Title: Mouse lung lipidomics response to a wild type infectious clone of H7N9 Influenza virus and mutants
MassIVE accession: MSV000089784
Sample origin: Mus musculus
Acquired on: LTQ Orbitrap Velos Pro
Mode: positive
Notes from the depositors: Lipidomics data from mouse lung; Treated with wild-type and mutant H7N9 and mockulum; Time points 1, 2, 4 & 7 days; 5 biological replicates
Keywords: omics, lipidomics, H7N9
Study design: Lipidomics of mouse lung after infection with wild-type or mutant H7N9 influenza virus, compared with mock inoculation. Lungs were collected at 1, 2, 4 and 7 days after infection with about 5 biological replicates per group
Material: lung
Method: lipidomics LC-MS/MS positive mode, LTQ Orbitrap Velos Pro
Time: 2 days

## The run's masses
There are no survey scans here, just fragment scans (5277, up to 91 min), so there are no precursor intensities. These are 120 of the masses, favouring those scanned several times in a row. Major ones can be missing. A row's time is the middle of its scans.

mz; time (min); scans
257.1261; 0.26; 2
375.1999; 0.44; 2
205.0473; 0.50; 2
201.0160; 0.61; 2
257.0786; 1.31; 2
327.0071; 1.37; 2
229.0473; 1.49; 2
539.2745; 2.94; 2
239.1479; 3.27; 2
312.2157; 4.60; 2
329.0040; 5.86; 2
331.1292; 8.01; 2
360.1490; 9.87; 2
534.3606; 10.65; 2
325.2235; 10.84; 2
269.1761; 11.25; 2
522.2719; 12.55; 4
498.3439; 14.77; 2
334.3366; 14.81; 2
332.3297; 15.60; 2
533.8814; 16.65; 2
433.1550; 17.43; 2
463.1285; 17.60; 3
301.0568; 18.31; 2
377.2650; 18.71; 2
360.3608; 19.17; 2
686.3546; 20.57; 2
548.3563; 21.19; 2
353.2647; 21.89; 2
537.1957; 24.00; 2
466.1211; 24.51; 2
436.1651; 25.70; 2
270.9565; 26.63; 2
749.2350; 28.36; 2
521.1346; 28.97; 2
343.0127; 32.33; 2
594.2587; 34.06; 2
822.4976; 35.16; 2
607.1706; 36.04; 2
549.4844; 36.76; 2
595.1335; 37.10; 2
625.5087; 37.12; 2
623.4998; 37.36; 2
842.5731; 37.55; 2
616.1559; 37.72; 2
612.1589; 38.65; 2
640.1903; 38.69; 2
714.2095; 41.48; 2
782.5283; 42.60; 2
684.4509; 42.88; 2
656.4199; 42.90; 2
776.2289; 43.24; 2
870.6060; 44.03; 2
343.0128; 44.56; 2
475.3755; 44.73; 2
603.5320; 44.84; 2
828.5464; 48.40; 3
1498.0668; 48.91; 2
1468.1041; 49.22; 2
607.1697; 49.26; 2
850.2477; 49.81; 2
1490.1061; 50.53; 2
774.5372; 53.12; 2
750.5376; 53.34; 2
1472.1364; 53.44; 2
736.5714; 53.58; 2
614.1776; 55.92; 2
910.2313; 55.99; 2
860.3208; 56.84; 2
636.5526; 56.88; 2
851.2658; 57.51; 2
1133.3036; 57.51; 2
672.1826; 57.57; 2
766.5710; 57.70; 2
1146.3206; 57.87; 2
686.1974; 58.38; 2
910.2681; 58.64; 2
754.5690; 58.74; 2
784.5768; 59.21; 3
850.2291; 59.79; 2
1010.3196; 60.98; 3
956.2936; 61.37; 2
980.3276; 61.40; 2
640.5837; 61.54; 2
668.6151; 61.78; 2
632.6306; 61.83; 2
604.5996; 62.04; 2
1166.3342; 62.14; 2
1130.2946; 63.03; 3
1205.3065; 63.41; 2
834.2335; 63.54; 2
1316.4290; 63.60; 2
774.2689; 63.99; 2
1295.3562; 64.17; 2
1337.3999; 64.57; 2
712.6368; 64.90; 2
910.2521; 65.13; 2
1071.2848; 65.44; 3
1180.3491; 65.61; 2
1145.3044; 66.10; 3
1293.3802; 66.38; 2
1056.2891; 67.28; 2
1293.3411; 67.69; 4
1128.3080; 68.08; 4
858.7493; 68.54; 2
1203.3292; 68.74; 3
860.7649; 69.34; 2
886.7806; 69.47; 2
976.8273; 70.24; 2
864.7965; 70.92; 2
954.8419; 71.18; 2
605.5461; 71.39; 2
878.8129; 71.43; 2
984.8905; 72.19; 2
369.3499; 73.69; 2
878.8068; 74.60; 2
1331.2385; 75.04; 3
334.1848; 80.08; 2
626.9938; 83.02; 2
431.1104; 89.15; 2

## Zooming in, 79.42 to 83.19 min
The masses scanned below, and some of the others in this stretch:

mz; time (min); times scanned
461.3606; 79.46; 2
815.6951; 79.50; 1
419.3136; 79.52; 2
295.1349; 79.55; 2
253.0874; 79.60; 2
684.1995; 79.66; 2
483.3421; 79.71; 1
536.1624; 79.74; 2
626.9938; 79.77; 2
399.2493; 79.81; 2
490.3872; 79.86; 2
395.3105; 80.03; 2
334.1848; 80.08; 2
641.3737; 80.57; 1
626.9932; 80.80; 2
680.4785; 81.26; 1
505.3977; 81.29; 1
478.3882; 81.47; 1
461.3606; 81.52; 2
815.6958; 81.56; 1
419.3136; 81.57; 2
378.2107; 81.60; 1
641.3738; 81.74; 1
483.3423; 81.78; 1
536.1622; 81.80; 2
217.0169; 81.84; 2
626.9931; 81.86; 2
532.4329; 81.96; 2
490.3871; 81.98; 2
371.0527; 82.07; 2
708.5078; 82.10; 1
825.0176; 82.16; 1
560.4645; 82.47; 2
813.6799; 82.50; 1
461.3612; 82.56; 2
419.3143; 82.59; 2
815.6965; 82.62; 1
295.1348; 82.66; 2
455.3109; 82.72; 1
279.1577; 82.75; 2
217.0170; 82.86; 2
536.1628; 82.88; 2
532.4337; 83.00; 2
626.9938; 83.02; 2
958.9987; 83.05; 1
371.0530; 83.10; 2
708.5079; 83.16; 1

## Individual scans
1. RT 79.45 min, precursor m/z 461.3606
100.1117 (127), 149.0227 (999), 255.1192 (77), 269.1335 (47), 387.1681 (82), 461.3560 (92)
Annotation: Likely formula C29H48O4 ([M+H]+, ion C29H49O4+). Estimated probability 0.92. Likely class: Benzene and substituted derivatives.
Possible structures for C29H48O4 [M+H]+ (probability): 1-O-decyl 2-O-undecyl benzene-1,2-dicarboxylate, CCCCCCCCCCCOC(=O)c1ccccc1C(=O)OCCCCCCCCCC, p=0.16; 2-henicosoxycarbonylbenzoic acid, CCCCCCCCCCCCCCCCCCCCCOC(=O)c1ccccc1C(=O)O, p=0.10; 2-O-heptan-2-yl 1-O-tetradecyl benzene-1,2-dicarboxylate, CCCCCCCCCCCCCCOC(=O)c1ccccc1C(=O)OC(C)CCCCC, p=0.03; something else, p=0.71

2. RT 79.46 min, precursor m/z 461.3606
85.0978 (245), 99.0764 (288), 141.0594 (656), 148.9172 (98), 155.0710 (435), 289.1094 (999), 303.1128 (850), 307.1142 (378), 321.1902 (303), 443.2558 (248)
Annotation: Ion formula C29H49O4+; adduct and structure open. A better scan would help confirm this. Some main peaks are unassigned, so the spectrum may be mixed.

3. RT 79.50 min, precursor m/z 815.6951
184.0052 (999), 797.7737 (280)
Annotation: Ion formula probably C47H96N2O6P+. A better scan would help confirm this. Some main peaks are unassigned, so the spectrum may be mixed.

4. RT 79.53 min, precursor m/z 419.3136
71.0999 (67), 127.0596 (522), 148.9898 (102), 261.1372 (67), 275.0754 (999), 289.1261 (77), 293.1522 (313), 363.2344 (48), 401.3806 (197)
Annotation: Ion formula probably C26H43O4+. A better scan would help confirm this. Some main peaks are unassigned, so the spectrum may be mixed.

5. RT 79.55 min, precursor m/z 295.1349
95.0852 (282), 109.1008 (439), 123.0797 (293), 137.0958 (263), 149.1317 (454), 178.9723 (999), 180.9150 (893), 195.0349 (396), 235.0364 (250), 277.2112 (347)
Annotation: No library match. Formula: undetermined. By mass alone: 149.1317 C11H17+, 137.0958 C9H13O+, 109.1008 C8H13+, 95.0852 C7H11+.

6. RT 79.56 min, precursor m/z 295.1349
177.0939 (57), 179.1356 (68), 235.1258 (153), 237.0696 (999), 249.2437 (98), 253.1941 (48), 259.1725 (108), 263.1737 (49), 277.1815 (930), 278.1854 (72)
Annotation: Likely siloxane background ion. A better scan would help confirm this. Estimated probability 0.91.

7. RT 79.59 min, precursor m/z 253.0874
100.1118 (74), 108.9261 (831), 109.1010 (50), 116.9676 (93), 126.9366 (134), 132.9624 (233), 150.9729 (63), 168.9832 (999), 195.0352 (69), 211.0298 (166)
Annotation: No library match. Formula: undetermined. By mass alone: 109.1010 C8H13+.

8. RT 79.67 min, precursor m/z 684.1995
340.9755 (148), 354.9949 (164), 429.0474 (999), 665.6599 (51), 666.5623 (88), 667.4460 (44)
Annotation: Likely siloxane background ion. A better scan would help confirm this. Estimated probability 0.93.

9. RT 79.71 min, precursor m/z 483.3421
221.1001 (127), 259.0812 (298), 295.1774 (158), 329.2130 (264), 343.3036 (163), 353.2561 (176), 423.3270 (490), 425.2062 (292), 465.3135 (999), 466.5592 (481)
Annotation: Ion formula probably C29H48NaO4+. This ion alone may not settle the call.

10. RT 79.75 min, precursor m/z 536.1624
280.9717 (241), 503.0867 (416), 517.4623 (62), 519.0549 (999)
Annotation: Likely siloxane background ion. A better scan would help confirm this. Estimated probability 0.93.

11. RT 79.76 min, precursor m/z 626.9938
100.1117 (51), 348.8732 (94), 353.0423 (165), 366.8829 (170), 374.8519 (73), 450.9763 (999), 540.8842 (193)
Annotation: Likely inorganic or metal-containing ion. Estimated probability 0.80.

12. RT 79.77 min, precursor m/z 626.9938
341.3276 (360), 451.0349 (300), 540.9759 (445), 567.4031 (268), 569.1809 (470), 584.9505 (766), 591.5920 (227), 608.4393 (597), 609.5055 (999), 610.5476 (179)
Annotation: Likely inorganic or metal-containing ion. A better scan would help confirm this. Estimated probability 0.78.

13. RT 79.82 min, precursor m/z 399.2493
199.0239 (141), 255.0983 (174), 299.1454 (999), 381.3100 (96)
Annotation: Ion formula C18H40O7P+; adduct and structure open. A better scan would help confirm this. Some main peaks are unassigned, so the spectrum may be mixed.

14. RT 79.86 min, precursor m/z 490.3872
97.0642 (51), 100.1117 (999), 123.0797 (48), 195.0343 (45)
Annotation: Ion formula probably C30H52NO4+. A better scan would help confirm this. Estimated probability 0.76.

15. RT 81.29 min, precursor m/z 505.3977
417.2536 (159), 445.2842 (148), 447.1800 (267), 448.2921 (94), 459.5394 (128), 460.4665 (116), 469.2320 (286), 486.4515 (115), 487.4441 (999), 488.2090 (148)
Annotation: Ion formula probably C30H53N2O4+. A better scan would help confirm this. Some main peaks are unassigned, so the spectrum may be mixed.

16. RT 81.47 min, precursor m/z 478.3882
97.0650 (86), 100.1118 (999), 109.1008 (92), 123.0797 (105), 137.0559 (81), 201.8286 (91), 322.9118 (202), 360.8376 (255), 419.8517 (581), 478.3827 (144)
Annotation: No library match. Formula: undetermined. By mass alone: 109.1008 C8H13+, 100.1118 C6H14N+, 97.0650 C6H9O+.

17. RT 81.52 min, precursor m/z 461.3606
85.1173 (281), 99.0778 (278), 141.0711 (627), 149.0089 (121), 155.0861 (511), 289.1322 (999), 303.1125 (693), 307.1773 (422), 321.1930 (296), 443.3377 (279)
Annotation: Ion formula probably C29H49O4+. A better scan would help confirm this. Some main peaks are unassigned, so the spectrum may be mixed.

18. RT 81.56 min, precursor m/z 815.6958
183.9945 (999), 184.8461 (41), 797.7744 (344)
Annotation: Ion formula probably C47H96N2O6P+.

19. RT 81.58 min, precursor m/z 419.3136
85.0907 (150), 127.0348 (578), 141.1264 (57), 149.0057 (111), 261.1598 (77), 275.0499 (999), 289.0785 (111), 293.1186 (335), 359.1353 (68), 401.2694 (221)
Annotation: Ion formula C26H43O4+; adduct and structure open. A better scan would help confirm this. Some main peaks are unassigned, so the spectrum may be mixed.

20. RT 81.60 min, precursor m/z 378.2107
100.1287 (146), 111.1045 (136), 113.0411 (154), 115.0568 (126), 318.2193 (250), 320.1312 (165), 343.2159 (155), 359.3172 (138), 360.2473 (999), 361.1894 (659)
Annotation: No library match. Formula: undetermined.

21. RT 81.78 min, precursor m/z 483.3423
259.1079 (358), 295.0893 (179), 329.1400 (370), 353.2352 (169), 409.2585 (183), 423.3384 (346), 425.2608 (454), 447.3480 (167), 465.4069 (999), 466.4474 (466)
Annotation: Ion formula probably C29H48NaO4+. This ion alone may not settle the call.

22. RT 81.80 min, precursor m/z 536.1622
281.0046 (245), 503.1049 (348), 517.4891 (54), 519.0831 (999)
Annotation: Likely siloxane background ion. A better scan would help confirm this. Estimated probability 0.93.

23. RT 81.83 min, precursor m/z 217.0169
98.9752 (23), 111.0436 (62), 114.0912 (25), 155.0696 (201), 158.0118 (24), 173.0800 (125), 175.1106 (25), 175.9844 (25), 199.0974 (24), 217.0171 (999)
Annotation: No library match. Formula: undetermined.

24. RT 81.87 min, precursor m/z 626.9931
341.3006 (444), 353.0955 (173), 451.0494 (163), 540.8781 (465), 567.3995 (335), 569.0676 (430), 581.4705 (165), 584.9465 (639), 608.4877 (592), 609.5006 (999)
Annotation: Likely inorganic or metal-containing ion. A better scan would help confirm this. Estimated probability 0.78.

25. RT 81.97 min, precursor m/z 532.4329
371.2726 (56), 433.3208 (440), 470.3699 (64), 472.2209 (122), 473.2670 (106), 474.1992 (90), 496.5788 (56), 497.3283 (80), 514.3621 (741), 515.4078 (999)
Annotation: Ion formula probably C33H58NO4+.

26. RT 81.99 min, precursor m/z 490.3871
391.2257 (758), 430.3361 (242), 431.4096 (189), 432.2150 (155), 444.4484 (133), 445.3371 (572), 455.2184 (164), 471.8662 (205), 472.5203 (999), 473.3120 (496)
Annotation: Ion formula probably C30H52NO4+. Some main peaks are unassigned, so the spectrum may be mixed.

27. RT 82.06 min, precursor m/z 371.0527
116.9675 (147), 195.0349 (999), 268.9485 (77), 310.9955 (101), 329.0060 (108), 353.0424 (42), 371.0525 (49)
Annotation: Likely metal adduct ion. Estimated probability 0.78.

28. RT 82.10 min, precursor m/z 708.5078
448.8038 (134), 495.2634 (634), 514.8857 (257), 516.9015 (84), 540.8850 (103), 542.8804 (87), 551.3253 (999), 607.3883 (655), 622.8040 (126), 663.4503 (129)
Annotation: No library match. Formula: undetermined. Mass differences fit C2H7N to 663.4503.

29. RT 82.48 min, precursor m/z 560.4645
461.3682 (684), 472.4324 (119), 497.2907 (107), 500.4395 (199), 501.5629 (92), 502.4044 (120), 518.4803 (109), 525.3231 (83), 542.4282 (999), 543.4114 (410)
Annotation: Ion formula probably C35H62NO4+. A better scan would help confirm this.

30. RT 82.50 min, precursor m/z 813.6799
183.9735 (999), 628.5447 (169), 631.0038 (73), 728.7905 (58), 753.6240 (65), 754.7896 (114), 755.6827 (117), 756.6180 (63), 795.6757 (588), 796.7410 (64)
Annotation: Ion formula probably C47H94N2O6P+. A better scan would help confirm this.

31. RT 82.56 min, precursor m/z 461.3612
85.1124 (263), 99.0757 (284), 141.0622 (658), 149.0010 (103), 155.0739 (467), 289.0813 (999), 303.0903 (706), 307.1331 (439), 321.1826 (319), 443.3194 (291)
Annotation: Ion formula probably C29H49O4+. A better scan would help confirm this. Some main peaks are unassigned, so the spectrum may be mixed.

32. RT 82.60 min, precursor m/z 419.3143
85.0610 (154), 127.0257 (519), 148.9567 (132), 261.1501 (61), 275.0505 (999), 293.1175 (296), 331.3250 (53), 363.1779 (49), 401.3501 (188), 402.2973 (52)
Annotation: Ion formula probably C26H43O4+. A better scan would help confirm this. Some main peaks are unassigned, so the spectrum may be mixed.

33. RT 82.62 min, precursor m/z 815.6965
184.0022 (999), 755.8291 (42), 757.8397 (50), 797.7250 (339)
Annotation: Ion formula probably C47H96N2O6P+. A better scan would help confirm this.

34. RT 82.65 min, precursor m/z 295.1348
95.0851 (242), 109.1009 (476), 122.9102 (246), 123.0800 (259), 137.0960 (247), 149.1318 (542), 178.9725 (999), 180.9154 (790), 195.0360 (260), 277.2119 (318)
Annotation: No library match. Formula: undetermined. By mass alone: 149.1318 C11H17+, 137.0960 C9H13O+, 109.1009 C8H13+, 95.0851 C7H11+.

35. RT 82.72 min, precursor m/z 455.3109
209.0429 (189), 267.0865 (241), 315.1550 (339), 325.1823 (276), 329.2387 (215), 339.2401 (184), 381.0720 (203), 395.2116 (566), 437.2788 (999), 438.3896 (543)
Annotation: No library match. Formula: undetermined.

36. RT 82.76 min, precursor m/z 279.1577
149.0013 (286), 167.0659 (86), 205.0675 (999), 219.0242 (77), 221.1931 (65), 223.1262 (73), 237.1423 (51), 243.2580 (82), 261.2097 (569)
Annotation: Ion formula C16H23O4+; adduct and structure open. A better scan would help confirm this. Some main peaks are unassigned, so the spectrum may be mixed.

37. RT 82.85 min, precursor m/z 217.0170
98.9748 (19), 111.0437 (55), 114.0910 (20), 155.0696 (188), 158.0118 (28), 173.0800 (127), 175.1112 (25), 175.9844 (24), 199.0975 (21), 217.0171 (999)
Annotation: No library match. Formula: undetermined.

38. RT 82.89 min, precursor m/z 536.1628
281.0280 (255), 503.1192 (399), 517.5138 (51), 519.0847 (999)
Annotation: Likely siloxane background ion. A better scan would help confirm this. Estimated probability 0.93.

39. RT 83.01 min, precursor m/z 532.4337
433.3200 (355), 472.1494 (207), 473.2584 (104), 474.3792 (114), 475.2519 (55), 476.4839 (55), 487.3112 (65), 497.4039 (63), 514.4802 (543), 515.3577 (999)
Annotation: Ion formula probably C33H58NO4+. A better scan would help confirm this. Some main peaks are unassigned, so the spectrum may be mixed.

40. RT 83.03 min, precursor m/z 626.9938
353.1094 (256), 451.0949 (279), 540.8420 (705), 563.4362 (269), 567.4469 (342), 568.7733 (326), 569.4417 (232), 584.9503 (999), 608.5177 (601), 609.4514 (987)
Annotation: Likely inorganic or metal-containing ion. A better scan would help confirm this. Estimated probability 0.78.

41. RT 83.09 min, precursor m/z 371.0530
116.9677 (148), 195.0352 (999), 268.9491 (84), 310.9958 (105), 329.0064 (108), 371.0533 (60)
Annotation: Likely metal adduct ion. Estimated probability 0.78.

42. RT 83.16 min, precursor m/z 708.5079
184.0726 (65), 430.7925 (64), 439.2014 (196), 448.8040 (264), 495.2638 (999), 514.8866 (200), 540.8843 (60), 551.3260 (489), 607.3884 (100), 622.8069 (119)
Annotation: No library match. Formula candidates: C44H71NO4P+, score 0.08.

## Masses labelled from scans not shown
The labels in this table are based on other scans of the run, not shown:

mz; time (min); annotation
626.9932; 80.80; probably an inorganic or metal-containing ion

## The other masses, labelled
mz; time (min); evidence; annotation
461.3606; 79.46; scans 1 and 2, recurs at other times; probably C29H48O4 [M+H]+ (perhaps background, or a peak's tail)
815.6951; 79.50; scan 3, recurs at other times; tentatively C47H96N2O6P+ (the spectrum may be mixed) (perhaps background, or a peak's tail)
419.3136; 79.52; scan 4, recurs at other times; tentatively C26H43O4+ (the spectrum may be mixed) (perhaps background, or a peak's tail)
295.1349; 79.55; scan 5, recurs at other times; unlabelled (perhaps background, or a peak's tail)
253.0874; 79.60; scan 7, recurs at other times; unlabelled (perhaps background, or a peak's tail)
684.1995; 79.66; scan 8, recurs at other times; probably a siloxane background ion (perhaps background, or a peak's tail)
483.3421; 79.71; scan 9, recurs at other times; tentatively C29H48NaO4+ (perhaps background, or a peak's tail)
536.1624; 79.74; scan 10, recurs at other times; probably a siloxane background ion (perhaps background, or a peak's tail)
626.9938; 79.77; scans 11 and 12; probably an inorganic or metal-containing ion
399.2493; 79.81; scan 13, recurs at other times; probably C18H40O7P+ (the spectrum may be mixed) (perhaps background, or a peak's tail)
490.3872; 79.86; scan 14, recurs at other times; tentatively C30H52NO4+ (perhaps background, or a peak's tail)
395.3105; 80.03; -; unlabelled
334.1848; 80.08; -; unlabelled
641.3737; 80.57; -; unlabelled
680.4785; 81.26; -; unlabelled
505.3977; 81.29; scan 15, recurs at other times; tentatively C30H53N2O4+ (the spectrum may be mixed) (perhaps background, or a peak's tail)
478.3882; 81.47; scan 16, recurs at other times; unlabelled (perhaps background, or a peak's tail)
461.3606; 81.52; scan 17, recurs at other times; tentatively C29H49O4+ (the spectrum may be mixed) (perhaps background, or a peak's tail)
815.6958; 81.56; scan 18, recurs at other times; tentatively C47H96N2O6P+ (perhaps background, or a peak's tail)
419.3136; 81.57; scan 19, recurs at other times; probably C26H43O4+ (the spectrum may be mixed) (perhaps background, or a peak's tail)
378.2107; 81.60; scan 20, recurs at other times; unlabelled (perhaps background, or a peak's tail)
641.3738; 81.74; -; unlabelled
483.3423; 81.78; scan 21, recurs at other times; tentatively C29H48NaO4+ (perhaps background, or a peak's tail)
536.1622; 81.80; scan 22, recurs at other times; probably a siloxane background ion (perhaps background, or a peak's tail)
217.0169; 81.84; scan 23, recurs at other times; unlabelled (perhaps background, or a peak's tail)
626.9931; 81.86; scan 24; probably an inorganic or metal-containing ion
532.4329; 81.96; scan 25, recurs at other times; tentatively C33H58NO4+ (perhaps background, or a peak's tail)
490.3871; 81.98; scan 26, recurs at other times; tentatively C30H52NO4+ (the spectrum may be mixed) (perhaps background, or a peak's tail)
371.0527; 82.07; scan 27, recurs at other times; probably a metal adduct ion (perhaps background, or a peak's tail)
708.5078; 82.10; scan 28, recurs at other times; unlabelled (perhaps background, or a peak's tail)
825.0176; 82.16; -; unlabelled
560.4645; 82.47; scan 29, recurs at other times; tentatively C35H62NO4+ (perhaps background, or a peak's tail)
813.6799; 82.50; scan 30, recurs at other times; tentatively C47H94N2O6P+ (perhaps background, or a peak's tail)
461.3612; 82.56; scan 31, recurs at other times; tentatively C29H49O4+ (the spectrum may be mixed) (perhaps background, or a peak's tail)
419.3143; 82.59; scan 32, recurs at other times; tentatively C26H43O4+ (the spectrum may be mixed) (perhaps background, or a peak's tail)
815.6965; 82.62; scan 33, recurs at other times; tentatively C47H96N2O6P+ (perhaps background, or a peak's tail)
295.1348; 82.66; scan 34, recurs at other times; unlabelled (perhaps background, or a peak's tail)
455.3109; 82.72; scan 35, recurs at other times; unlabelled (perhaps background, or a peak's tail)
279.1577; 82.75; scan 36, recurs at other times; probably C16H23O4+ (the spectrum may be mixed) (perhaps background, or a peak's tail)
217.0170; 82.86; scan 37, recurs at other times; unlabelled (perhaps background, or a peak's tail)
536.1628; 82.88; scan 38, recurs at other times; probably a siloxane background ion (perhaps background, or a peak's tail)
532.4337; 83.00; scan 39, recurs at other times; tentatively C33H58NO4+ (the spectrum may be mixed) (perhaps background, or a peak's tail)
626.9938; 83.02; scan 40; probably an inorganic or metal-containing ion
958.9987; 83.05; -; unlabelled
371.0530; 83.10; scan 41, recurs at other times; probably a metal adduct ion (perhaps background, or a peak's tail)
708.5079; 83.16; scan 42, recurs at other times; unlabelled (perhaps background, or a peak's tail)